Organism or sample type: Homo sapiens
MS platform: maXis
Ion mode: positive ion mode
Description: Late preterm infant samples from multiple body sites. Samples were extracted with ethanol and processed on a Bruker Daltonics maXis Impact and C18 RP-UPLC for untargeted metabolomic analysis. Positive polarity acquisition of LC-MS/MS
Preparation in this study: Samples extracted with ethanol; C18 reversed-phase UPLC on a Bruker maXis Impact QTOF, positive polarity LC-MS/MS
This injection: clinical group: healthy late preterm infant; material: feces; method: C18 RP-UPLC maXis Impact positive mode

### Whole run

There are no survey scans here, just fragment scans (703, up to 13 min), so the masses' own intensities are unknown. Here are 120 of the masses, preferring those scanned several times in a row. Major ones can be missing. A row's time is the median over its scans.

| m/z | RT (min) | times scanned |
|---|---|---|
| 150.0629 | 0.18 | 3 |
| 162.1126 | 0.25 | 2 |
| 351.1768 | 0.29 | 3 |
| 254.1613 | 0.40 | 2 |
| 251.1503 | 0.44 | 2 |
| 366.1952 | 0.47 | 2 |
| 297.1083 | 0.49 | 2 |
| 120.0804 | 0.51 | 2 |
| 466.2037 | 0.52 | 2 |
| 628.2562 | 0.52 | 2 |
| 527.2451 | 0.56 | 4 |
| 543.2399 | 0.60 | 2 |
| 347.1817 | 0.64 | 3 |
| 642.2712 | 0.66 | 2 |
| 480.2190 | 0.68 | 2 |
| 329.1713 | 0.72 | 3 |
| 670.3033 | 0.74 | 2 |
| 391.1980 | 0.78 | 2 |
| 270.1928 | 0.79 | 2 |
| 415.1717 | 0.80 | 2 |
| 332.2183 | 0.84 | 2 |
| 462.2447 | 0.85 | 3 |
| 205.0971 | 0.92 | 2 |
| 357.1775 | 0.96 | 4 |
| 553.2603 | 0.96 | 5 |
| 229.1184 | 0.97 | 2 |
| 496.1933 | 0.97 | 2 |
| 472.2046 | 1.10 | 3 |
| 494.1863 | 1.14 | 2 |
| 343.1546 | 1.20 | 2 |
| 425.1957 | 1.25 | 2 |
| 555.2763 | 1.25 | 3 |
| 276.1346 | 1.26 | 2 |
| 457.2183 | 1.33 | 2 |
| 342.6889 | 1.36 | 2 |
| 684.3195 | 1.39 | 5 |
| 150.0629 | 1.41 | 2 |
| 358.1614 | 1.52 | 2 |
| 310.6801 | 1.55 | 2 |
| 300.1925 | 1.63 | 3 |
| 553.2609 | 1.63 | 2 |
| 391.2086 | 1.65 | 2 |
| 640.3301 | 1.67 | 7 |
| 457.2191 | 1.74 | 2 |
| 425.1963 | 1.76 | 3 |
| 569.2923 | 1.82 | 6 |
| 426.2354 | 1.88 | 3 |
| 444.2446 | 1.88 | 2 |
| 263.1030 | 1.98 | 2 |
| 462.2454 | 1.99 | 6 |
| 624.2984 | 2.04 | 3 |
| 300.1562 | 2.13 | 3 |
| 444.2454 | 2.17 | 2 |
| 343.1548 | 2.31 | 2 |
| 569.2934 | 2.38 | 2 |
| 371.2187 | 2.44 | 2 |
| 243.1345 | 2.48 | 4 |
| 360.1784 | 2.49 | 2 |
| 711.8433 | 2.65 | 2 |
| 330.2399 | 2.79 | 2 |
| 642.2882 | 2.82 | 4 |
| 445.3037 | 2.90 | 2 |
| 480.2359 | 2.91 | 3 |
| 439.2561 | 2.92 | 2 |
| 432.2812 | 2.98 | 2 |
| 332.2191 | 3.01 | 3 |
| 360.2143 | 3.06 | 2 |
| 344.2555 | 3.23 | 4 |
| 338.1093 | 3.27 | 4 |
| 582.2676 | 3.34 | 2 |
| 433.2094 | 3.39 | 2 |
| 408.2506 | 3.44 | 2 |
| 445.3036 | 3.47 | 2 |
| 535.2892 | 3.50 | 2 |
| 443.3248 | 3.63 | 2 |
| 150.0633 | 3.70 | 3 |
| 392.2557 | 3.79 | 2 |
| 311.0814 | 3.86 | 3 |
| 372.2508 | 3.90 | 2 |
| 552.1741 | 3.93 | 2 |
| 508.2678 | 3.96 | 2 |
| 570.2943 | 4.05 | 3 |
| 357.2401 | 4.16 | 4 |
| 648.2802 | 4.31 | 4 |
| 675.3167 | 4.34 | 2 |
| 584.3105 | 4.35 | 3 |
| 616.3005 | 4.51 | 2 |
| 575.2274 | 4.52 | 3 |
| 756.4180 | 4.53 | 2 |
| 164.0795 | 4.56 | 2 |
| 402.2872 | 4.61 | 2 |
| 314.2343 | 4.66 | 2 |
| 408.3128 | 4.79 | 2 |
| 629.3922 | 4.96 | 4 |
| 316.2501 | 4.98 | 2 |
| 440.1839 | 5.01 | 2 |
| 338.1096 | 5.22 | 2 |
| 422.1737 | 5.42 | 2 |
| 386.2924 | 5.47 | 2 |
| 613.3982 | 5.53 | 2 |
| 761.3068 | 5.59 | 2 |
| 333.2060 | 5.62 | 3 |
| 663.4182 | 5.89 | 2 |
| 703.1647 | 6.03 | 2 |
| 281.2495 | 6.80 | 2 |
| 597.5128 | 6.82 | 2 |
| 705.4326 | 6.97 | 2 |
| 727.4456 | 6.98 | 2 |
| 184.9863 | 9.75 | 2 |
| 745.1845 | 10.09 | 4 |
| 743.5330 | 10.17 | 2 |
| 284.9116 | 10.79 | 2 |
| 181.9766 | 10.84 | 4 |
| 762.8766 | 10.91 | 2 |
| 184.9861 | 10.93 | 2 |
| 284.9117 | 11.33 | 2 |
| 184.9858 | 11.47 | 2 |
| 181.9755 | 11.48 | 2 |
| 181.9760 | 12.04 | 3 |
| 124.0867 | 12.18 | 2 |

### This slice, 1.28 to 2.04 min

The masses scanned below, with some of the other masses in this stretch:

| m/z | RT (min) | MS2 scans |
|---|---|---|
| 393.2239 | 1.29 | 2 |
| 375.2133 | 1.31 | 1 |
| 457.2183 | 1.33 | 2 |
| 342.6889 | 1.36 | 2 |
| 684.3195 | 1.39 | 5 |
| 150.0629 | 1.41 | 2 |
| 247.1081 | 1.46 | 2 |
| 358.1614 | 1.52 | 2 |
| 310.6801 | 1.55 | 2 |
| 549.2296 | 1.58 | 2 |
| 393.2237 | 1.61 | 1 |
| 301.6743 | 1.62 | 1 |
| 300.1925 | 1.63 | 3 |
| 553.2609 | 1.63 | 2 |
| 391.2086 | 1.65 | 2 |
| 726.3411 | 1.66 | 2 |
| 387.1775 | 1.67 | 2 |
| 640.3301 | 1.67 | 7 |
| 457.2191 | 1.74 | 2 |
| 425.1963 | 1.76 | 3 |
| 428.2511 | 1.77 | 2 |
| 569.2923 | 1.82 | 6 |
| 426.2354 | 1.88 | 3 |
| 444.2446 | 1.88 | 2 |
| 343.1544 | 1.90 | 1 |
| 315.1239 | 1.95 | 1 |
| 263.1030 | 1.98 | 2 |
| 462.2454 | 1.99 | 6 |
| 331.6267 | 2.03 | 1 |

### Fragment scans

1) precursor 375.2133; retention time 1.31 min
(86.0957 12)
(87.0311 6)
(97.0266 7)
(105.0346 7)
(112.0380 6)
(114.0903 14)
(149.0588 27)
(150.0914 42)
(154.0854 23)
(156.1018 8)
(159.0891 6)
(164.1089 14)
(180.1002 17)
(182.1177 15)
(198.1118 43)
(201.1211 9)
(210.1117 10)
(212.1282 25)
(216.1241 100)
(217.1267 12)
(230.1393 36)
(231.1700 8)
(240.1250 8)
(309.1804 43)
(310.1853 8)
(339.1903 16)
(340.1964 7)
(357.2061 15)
Likely formula C17H30N2O7 ([M+H]+, ion C17H31N2O7+). Confidence 0.91.
Peaks: 86.0957 = C5H12N+ | 105.0346 = C7H5O+ | 112.0380 = C5H6NO2+ | 114.0903 = C6H12NO+ | 149.0588 = C9H9O2+ | 150.0914 = C9H12NO+ | 154.0854 = C8H12NO2+ | 156.1018 = C8H14NO2+ | 164.1089 = C10H14NO+ | 182.1177 = C10H16NO2+ | 198.1118 = C10H16NO3+ | 210.1117 = C11H16NO3+ | 212.1282 = C11H18NO3+ | 216.1241 = C10H18NO4+ | 230.1393 = C11H20NO4+ | 231.1700 = C11H23N2O3+ | 240.1250 = C12H18NO4+ | 309.1804 = C16H25N2O4+ | 339.1903 = C17H27N2O5+ (loss of 2 H2O) | 357.2061 = C17H29N2O6+ (loss of H2O)

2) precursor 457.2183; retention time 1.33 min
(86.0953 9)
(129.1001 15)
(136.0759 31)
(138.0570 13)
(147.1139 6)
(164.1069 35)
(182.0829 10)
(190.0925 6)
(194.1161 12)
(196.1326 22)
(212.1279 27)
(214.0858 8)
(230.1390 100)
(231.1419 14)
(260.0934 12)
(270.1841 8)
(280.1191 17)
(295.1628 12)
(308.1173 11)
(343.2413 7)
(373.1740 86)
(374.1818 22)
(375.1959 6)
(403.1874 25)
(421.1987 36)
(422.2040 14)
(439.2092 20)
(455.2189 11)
Likely formula C21H32N2O9 ([M+H]+, ion C21H33N2O9+). Confidence 0.95.
Peaks: 86.0953 = C5H12N+ | 136.0759 = C8H10NO+ | 147.1139 = C6H15N2O2+ | 164.1069 = C10H14NO+ | 182.0829 = C9H12NO3+ | 194.1161 = C11H16NO2+ | 196.1326 = C11H18NO2+ | 212.1279 = C11H18NO3+ | 214.0858 = C13H12NO2+ | 230.1390 = C11H20NO4+ | 270.1841 = C18H24NO+ | 280.1191 = C14H18NO5+ | 374.1818 = C17H28NO8+ (loss of C4H5NO) | 375.1959 = C20H27N2O5+ | 403.1874 = C21H27N2O6+ (loss of 3 H2O) | 421.1987 = C21H29N2O7+ (loss of 2 H2O) | 439.2092 = C21H31N2O8+ (loss of H2O)

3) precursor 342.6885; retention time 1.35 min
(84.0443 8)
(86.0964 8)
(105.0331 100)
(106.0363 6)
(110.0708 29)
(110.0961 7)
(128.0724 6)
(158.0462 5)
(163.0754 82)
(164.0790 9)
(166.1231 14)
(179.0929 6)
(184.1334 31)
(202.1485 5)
Low-mass fragments fit 128.0724 C6H10NO2+, 86.0964 C5H12N+.

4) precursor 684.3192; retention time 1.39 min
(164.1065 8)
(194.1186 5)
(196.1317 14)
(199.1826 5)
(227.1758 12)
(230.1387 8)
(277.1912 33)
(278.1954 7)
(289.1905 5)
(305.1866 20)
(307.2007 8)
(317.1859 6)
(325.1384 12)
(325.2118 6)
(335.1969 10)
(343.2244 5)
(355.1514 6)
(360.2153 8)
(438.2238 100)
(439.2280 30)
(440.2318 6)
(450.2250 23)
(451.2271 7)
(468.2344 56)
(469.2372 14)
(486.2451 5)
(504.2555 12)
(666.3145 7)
Tentative formulas, best first: C40H46NO9+ 0.12; C28H50N3O16+ 0.09. Neutral losses: C6H12O6 to 504.2555.

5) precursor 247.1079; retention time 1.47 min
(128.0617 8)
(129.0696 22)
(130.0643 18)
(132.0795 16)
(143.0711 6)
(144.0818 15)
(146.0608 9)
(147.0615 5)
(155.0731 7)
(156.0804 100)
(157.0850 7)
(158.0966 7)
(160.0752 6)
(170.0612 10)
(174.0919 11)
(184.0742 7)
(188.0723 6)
Likely formula C13H14N2O3 ([M+H]+, ion C13H15N2O3+). Confidence 0.99.
Peaks: 129.0696 = C10H9+ | 130.0643 = C9H8N+ | 132.0795 = C9H10N+ | 143.0711 = C7H11O3+ | 144.0818 = C10H10N+ | 146.0608 = C9H8NO+ | 156.0804 = C11H10N+ (loss of C2H5NO3) | 158.0966 = C11H12N+ (loss of C2H3NO3) | 160.0752 = C10H10NO+ (loss of C3H5NO2) | 170.0612 = C11H8NO+ (loss of C2H7NO2) | 174.0919 = C11H12NO+ (loss of C2H3NO2) | 188.0723 = C11H10NO2+ (loss of C2H5NO)
Possible structures for C13H14N2O3 [M+H]+ (probability): O=C(O)C1Cc2c([nH]c3ccccc23)C(CO)N1 (0.38) | 3-(2-acetyl-1H-indol-3-yl)-2-aminopropanoic acid, CC(=O)c1[nH]c2ccccc2c1CC(N)C(=O)O (0.04) | 3-(3-acetylindol-3-yl)-2-aminopropanoic acid, CC(=O)C1(CC(N)C(=O)O)C=Nc2ccccc21 (0.03) | none of these (0.55)

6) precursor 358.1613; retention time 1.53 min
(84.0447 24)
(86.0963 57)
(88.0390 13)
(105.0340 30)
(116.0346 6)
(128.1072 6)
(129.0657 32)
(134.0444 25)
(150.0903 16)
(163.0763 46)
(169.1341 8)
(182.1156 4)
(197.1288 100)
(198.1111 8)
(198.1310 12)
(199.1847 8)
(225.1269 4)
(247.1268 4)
Likely formula C15H23N3O7 ([M+H]+, ion C15H24N3O7+). Confidence 0.85.
Peaks: 84.0447 = C4H6NO+ | 86.0963 = C5H12N+ | 88.0390 = C3H6NO2+ | 105.0340 = C7H5O+ | 116.0346 = C4H6NO3+ | 128.1072 = C7H14NO+ | 129.0657 = C5H9N2O2+ | 134.0444 = C4H8NO4+ | 150.0903 = C9H12NO+ | 163.0763 = C10H11O2+ | 169.1341 = C9H17N2O+ | 182.1156 = C5H16N3O4+ | 197.1288 = C10H17N2O2+ | 198.1111 = C10H16NO3+ | 247.1268 = C10H19N2O5+

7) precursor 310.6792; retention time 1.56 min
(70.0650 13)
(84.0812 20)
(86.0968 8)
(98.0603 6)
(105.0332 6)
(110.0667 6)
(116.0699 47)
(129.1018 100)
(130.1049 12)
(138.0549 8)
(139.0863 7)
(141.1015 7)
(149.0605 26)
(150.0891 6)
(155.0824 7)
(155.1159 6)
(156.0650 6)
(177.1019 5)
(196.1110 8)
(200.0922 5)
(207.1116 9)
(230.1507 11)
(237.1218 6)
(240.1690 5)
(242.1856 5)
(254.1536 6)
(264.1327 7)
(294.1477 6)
Low-mass fragments fit 86.0968 C5H12N+, 84.0812 C5H10N+, 70.0650 C4H8N+.

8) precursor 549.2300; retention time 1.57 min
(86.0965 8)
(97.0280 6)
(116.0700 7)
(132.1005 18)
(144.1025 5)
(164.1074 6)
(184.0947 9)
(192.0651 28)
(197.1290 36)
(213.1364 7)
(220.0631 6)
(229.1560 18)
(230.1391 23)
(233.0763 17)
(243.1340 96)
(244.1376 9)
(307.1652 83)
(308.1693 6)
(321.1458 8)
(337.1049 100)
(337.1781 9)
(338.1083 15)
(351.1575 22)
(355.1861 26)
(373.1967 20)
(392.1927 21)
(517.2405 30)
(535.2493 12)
Neutral losses: C6H8O6 to 373.1967. Low-mass fragments fit 116.0700 C5H10NO2+, 86.0965 C5H12N+.

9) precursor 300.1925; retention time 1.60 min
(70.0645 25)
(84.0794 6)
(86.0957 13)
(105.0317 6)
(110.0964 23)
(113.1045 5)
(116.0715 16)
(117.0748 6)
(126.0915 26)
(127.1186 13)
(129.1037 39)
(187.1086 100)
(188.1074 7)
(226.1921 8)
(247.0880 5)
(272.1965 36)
Likely formula C14H25N3O4 ([M+H]+, ion C14H26N3O4+). A better scan would help confirm this. Confidence 0.92.
Peaks: 70.0645 = C4H8N+ | 84.0794 = C5H10N+ | 86.0957 = C5H12N+ | 110.0964 = C7H12N+ | 116.0715 = C5H10NO2+ | 126.0915 = C7H12NO+ | 129.1037 = C6H13N2O+ | 187.1086 = C8H15N2O3+ | 188.1074 = C12H14NO+ | 226.1921 = C12H24N3O+ (loss of C2H2O3) | 272.1965 = C13H26N3O3+ (loss of CO)

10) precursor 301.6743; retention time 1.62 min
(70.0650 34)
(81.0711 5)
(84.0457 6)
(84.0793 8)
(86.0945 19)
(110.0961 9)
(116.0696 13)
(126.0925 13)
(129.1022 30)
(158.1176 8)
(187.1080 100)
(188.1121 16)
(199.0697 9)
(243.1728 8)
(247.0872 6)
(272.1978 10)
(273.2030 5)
Low-mass fragments fit 84.0793 C5H10N+, 84.0457 C4H6NO+, 81.0711 C6H9+, 70.0650 C4H8N+.

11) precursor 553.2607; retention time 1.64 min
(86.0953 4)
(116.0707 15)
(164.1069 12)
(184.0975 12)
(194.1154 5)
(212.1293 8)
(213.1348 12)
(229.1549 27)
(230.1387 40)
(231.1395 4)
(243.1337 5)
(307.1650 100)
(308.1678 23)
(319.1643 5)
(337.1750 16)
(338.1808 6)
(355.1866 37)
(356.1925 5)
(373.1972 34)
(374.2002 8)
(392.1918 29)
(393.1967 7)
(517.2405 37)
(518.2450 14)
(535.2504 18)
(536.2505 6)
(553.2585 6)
Ion formula probably C23H41N2O13+. Confidence 0.52.
Peaks: 86.0953 = C5H12N+ | 116.0707 = C5H10NO2+ | 164.1069 = C10H14NO+ | 184.0975 = C9H14NO3+ | 212.1293 = C11H18NO3+ | 229.1549 = C11H21N2O3+ | 230.1387 = C11H20NO4+ | 243.1337 = C11H19N2O4+ | 355.1866 = C17H27N2O6+ | 373.1972 = C17H29N2O7+ | 392.1918 = C17H30NO9+ | 517.2405 = C23H37N2O11+ (loss of 2 H2O) | 535.2504 = C23H39N2O12+ (loss of H2O) | 553.2585 = C23H41N2O13+ (precursor)

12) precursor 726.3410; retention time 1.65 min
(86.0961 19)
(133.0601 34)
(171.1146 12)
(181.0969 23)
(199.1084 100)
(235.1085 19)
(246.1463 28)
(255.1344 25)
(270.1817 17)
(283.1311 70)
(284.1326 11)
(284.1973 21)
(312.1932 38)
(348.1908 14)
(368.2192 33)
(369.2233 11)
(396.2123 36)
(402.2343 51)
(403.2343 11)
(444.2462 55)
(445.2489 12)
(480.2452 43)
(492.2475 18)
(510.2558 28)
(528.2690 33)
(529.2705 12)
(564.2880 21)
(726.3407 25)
Ion formula probably C29H52N5O16+. Confidence 0.54.
Peaks: 86.0961 = C5H12N+ | 133.0601 = C4H9N2O3+ | 171.1146 = C8H15N2O2+ | 181.0969 = C9H13N2O2+ | 199.1084 = C9H15N2O3+ | 235.1085 = C12H15N2O3+ | 246.1463 = C10H20N3O4+ | 255.1344 = C12H19N2O4+ | 270.1817 = C13H24N3O3+ | 284.1973 = C14H26N3O3+ | 403.2343 = C20H35O8+ | 564.2880 = C23H42N5O11+ | 726.3407 = C29H52N5O16+ (precursor)

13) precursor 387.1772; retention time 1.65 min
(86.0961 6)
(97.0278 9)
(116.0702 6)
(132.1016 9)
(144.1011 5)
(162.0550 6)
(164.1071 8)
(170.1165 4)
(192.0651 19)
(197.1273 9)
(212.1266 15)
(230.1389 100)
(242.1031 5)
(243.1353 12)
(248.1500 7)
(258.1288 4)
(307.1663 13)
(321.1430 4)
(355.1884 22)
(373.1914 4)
Tentative formulas, best first: C17H27N2O8+ 0.50. Low-mass fragments fit 116.0702 C5H10NO2+, 86.0961 C5H12N+.

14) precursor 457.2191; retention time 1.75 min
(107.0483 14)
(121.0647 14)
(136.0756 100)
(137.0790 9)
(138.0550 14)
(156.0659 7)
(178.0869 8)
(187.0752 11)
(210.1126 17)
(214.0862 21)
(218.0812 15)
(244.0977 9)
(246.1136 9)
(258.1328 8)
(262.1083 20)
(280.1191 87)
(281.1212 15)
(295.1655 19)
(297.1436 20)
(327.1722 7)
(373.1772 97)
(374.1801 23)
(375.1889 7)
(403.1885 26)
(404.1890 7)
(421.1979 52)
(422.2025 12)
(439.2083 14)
Likely formula C21H32N2O9 ([M+H]+, ion C21H33N2O9+). Confidence 0.90.
Peaks: 107.0483 = C7H7O+ | 121.0647 = C8H9O+ | 136.0756 = C8H10NO+ | 138.0550 = C7H8NO2+ | 156.0659 = C7H10NO3+ | 178.0869 = C10H12NO2+ | 187.0752 = C12H11O2+ | 210.1126 = C11H16NO3+ | 214.0862 = C13H12NO2+ | 218.0812 = C12H12NO3+ | 244.0977 = C14H14NO3+ | 246.1136 = C14H16NO3+ | 258.1328 = C12H20NO5+ | 262.1083 = C14H16NO4+ | 280.1191 = C14H18NO5+ | 295.1655 = C15H23N2O4+ | 297.1436 = C14H21N2O5+ | 327.1722 = C19H23N2O3+ | 373.1772 = C20H25N2O5+ | 403.1885 = C21H27N2O6+ (loss of 3 H2O) | 421.1979 = C21H29N2O7+ (loss of 2 H2O) | 439.2083 = C21H31N2O8+ (loss of H2O)

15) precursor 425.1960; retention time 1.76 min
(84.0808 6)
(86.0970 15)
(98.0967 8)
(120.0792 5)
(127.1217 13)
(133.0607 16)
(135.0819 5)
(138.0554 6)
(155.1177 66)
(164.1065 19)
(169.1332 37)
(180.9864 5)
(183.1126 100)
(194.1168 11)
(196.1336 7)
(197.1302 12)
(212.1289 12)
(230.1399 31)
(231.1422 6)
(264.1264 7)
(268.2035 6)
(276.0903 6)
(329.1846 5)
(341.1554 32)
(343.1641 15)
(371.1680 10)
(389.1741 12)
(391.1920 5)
Tentative formulas, best first: C19H26N6NaO4+ 0.32. Neutral losses: 2 H2O to 389.1741. Low-mass fragments fit 127.1217 C7H15N2+, 98.0967 C6H12N+, 86.0970 C5H12N+, 84.0808 C5H10N+.

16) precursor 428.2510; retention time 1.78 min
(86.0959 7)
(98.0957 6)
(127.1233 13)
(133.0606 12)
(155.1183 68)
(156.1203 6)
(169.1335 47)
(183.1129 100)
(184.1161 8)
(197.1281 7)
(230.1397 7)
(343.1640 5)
Likely formula C19H33N5O6 ([M+H]+, ion C19H34N5O6+). Confidence 0.89.
Peaks: 86.0959 = C5H12N+ | 98.0957 = C6H12N+ | 127.1233 = C7H15N2+ | 133.0606 = C4H9N2O3+ | 155.1183 = C8H15N2O+ | 169.1335 = C9H17N2O+ | 183.1129 = C9H15N2O2+ | 197.1281 = C10H17N2O2+ | 343.1640 = C14H23N4O6+ (loss of C5H11N)

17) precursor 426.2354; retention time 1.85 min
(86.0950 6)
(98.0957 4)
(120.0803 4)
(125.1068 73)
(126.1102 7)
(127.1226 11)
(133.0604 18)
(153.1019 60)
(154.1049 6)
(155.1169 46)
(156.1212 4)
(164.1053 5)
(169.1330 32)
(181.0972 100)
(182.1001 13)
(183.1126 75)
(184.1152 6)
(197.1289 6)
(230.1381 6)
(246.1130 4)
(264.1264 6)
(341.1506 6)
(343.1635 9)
Low-mass fragments fit 127.1226 C7H15N2+, 86.0950 C5H12N+.

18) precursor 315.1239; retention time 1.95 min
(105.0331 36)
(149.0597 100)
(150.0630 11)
Likely Diethylene glycol dibenzoate, O=C(OCCOCCOC(=O)c1ccccc1)c1ccccc1 or a close isomer (C18H18O5, [M+H]+). Confidence 0.89.
Peaks: 105.0331 = C7H5O+ | 149.0597 = C9H9O2+
Possible structures for C18H18O5 [M+H]+ (probability): Diethylene glycol dibenzoate, O=C(OCCOCCOC(=O)c1ccccc1)c1ccccc1 (0.42) | none of these (0.58)

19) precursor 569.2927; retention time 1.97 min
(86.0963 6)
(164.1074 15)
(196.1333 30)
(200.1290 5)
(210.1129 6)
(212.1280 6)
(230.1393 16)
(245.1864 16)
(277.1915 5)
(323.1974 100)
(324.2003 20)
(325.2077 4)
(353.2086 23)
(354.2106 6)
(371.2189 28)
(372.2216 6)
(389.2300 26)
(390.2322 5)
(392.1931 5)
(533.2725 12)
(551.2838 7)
Tentative formulas, best first: C24H45N2O13+ 0.20. Neutral losses: 2 H2O to 533.2725, C6H12O6 to 389.2300, C12H20O10 to 245.1864. Low-mass fragments fit 86.0963 C5H12N+.

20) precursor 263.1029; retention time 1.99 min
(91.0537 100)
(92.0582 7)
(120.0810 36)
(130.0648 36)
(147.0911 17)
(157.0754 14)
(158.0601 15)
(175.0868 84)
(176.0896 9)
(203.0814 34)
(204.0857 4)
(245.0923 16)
Likely O=C(O)CC1NC(=O)C(Cc2ccccc2)NC1=O or a close isomer (C13H14N2O4, [M+H]+). Confidence 0.71.
Peaks: 91.0537 = C7H7+ | 120.0810 = C8H10N+ | 130.0648 = C9H8N+ | 147.0911 = C9H11N2+ | 157.0754 = C10H9N2+ | 158.0601 = C10H8NO+ | 175.0868 = C10H11N2O+ (loss of C3H4O3) | 203.0814 = C11H11N2O2+ (loss of C2H4O2) | 245.0923 = C13H13N2O3+ (loss of H2O)

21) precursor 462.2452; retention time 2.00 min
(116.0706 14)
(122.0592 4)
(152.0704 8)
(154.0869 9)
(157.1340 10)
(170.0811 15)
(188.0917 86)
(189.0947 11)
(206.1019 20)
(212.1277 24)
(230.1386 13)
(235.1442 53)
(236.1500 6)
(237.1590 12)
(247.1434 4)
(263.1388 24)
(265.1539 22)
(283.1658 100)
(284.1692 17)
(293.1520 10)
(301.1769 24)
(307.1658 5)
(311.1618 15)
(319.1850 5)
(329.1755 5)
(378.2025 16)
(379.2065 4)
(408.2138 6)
Likely formula C20H35N3O9 ([M+H]+, ion C20H36N3O9+). Confidence 0.86.
Peaks: 116.0706 = C5H10NO2+ | 122.0592 = C7H8NO+ | 152.0704 = C8H10NO2+ | 154.0869 = C8H12NO2+ | 157.1340 = C8H17N2O+ | 170.0811 = C8H12NO3+ | 188.0917 = C8H14NO4+ | 206.1019 = C8H16NO5+ | 212.1277 = C11H18NO3+ | 230.1386 = C11H20NO4+ | 235.1442 = C13H19N2O2+ | 237.1590 = C13H21N2O2+ | 247.1434 = C14H19N2O2+ | 265.1539 = C14H21N2O3+ | 283.1658 = C14H23N2O4+ | 301.1769 = C14H25N2O5+ | 311.1618 = C15H23N2O5+ | 319.1850 = C14H27N2O6+ | 378.2025 = C19H28N3O5+ | 408.2138 = C20H30N3O6+ (loss of 3 H2O)
Possible structures for C20H35N3O9 [M+H]+ (probability): CC(C)CC(NC(=O)C(C)NCC(=O)C(O)C(O)C(O)CO)C(=O)N1CCCC1C(=O)O (in silico) (0.07) | CCC(C)C(NC(=O)C(C)NCC(=O)C(O)C(O)C(O)CO)C(=O)N1CCCC1C(=O)O (in silico) (0.05) | none of these (0.88)

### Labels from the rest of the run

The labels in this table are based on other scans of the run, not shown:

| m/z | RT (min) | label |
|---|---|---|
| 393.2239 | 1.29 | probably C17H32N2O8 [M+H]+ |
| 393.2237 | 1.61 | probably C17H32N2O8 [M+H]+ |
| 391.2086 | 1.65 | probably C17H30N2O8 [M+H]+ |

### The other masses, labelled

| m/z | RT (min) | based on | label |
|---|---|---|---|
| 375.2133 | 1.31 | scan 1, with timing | probably [M+H-H2O]+ of the molecule that gives 393.2239 (C17H32N2O8) |
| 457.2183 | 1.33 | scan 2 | probably C21H32N2O9 [M+H]+ |
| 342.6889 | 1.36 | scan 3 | unassigned |
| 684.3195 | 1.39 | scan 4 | unassigned |
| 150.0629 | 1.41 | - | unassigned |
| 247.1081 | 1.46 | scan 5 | probably C13H14N2O3 [M+H]+ |
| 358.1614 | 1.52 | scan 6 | probably C15H23N3O7 [M+H]+ |
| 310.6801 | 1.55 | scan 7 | unassigned |
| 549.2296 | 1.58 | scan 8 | unassigned |
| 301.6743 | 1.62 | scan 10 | unassigned |
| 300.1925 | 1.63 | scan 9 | probably C14H25N3O4 [M+H]+ |
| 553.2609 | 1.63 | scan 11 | tentatively C23H41N2O13+ |
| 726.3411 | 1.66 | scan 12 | tentatively C29H52N5O16+ |
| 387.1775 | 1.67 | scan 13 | unassigned |
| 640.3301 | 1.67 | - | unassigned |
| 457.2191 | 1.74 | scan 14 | probably C21H32N2O9 [M+H]+ |
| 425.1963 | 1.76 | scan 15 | unassigned |
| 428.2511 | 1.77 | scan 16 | probably C19H33N5O6 [M+H]+ |
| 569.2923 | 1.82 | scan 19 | unassigned |
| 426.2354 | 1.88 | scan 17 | unassigned |
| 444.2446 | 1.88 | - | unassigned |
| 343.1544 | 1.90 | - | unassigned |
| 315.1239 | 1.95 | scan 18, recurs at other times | likely Diethylene glycol dibenzoate or an isomer, C18H18O5 [M+H]+, usually a lab contaminant (perhaps background, or a peak's tail) |
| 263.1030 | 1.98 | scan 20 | likely O=C(O)CC1NC(=O)C(Cc2ccccc2)NC1=O or an isomer, C13H14N2O4 [M+H]+ |
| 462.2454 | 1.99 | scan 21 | probably C20H35N3O9 [M+H]+ |
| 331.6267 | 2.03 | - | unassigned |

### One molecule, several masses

- At 1.29 min, 2 masses probably come from one molecule, C17H32N2O8: 393.2239 [M+H]+ and 375.2133 [M+H-H2O]+.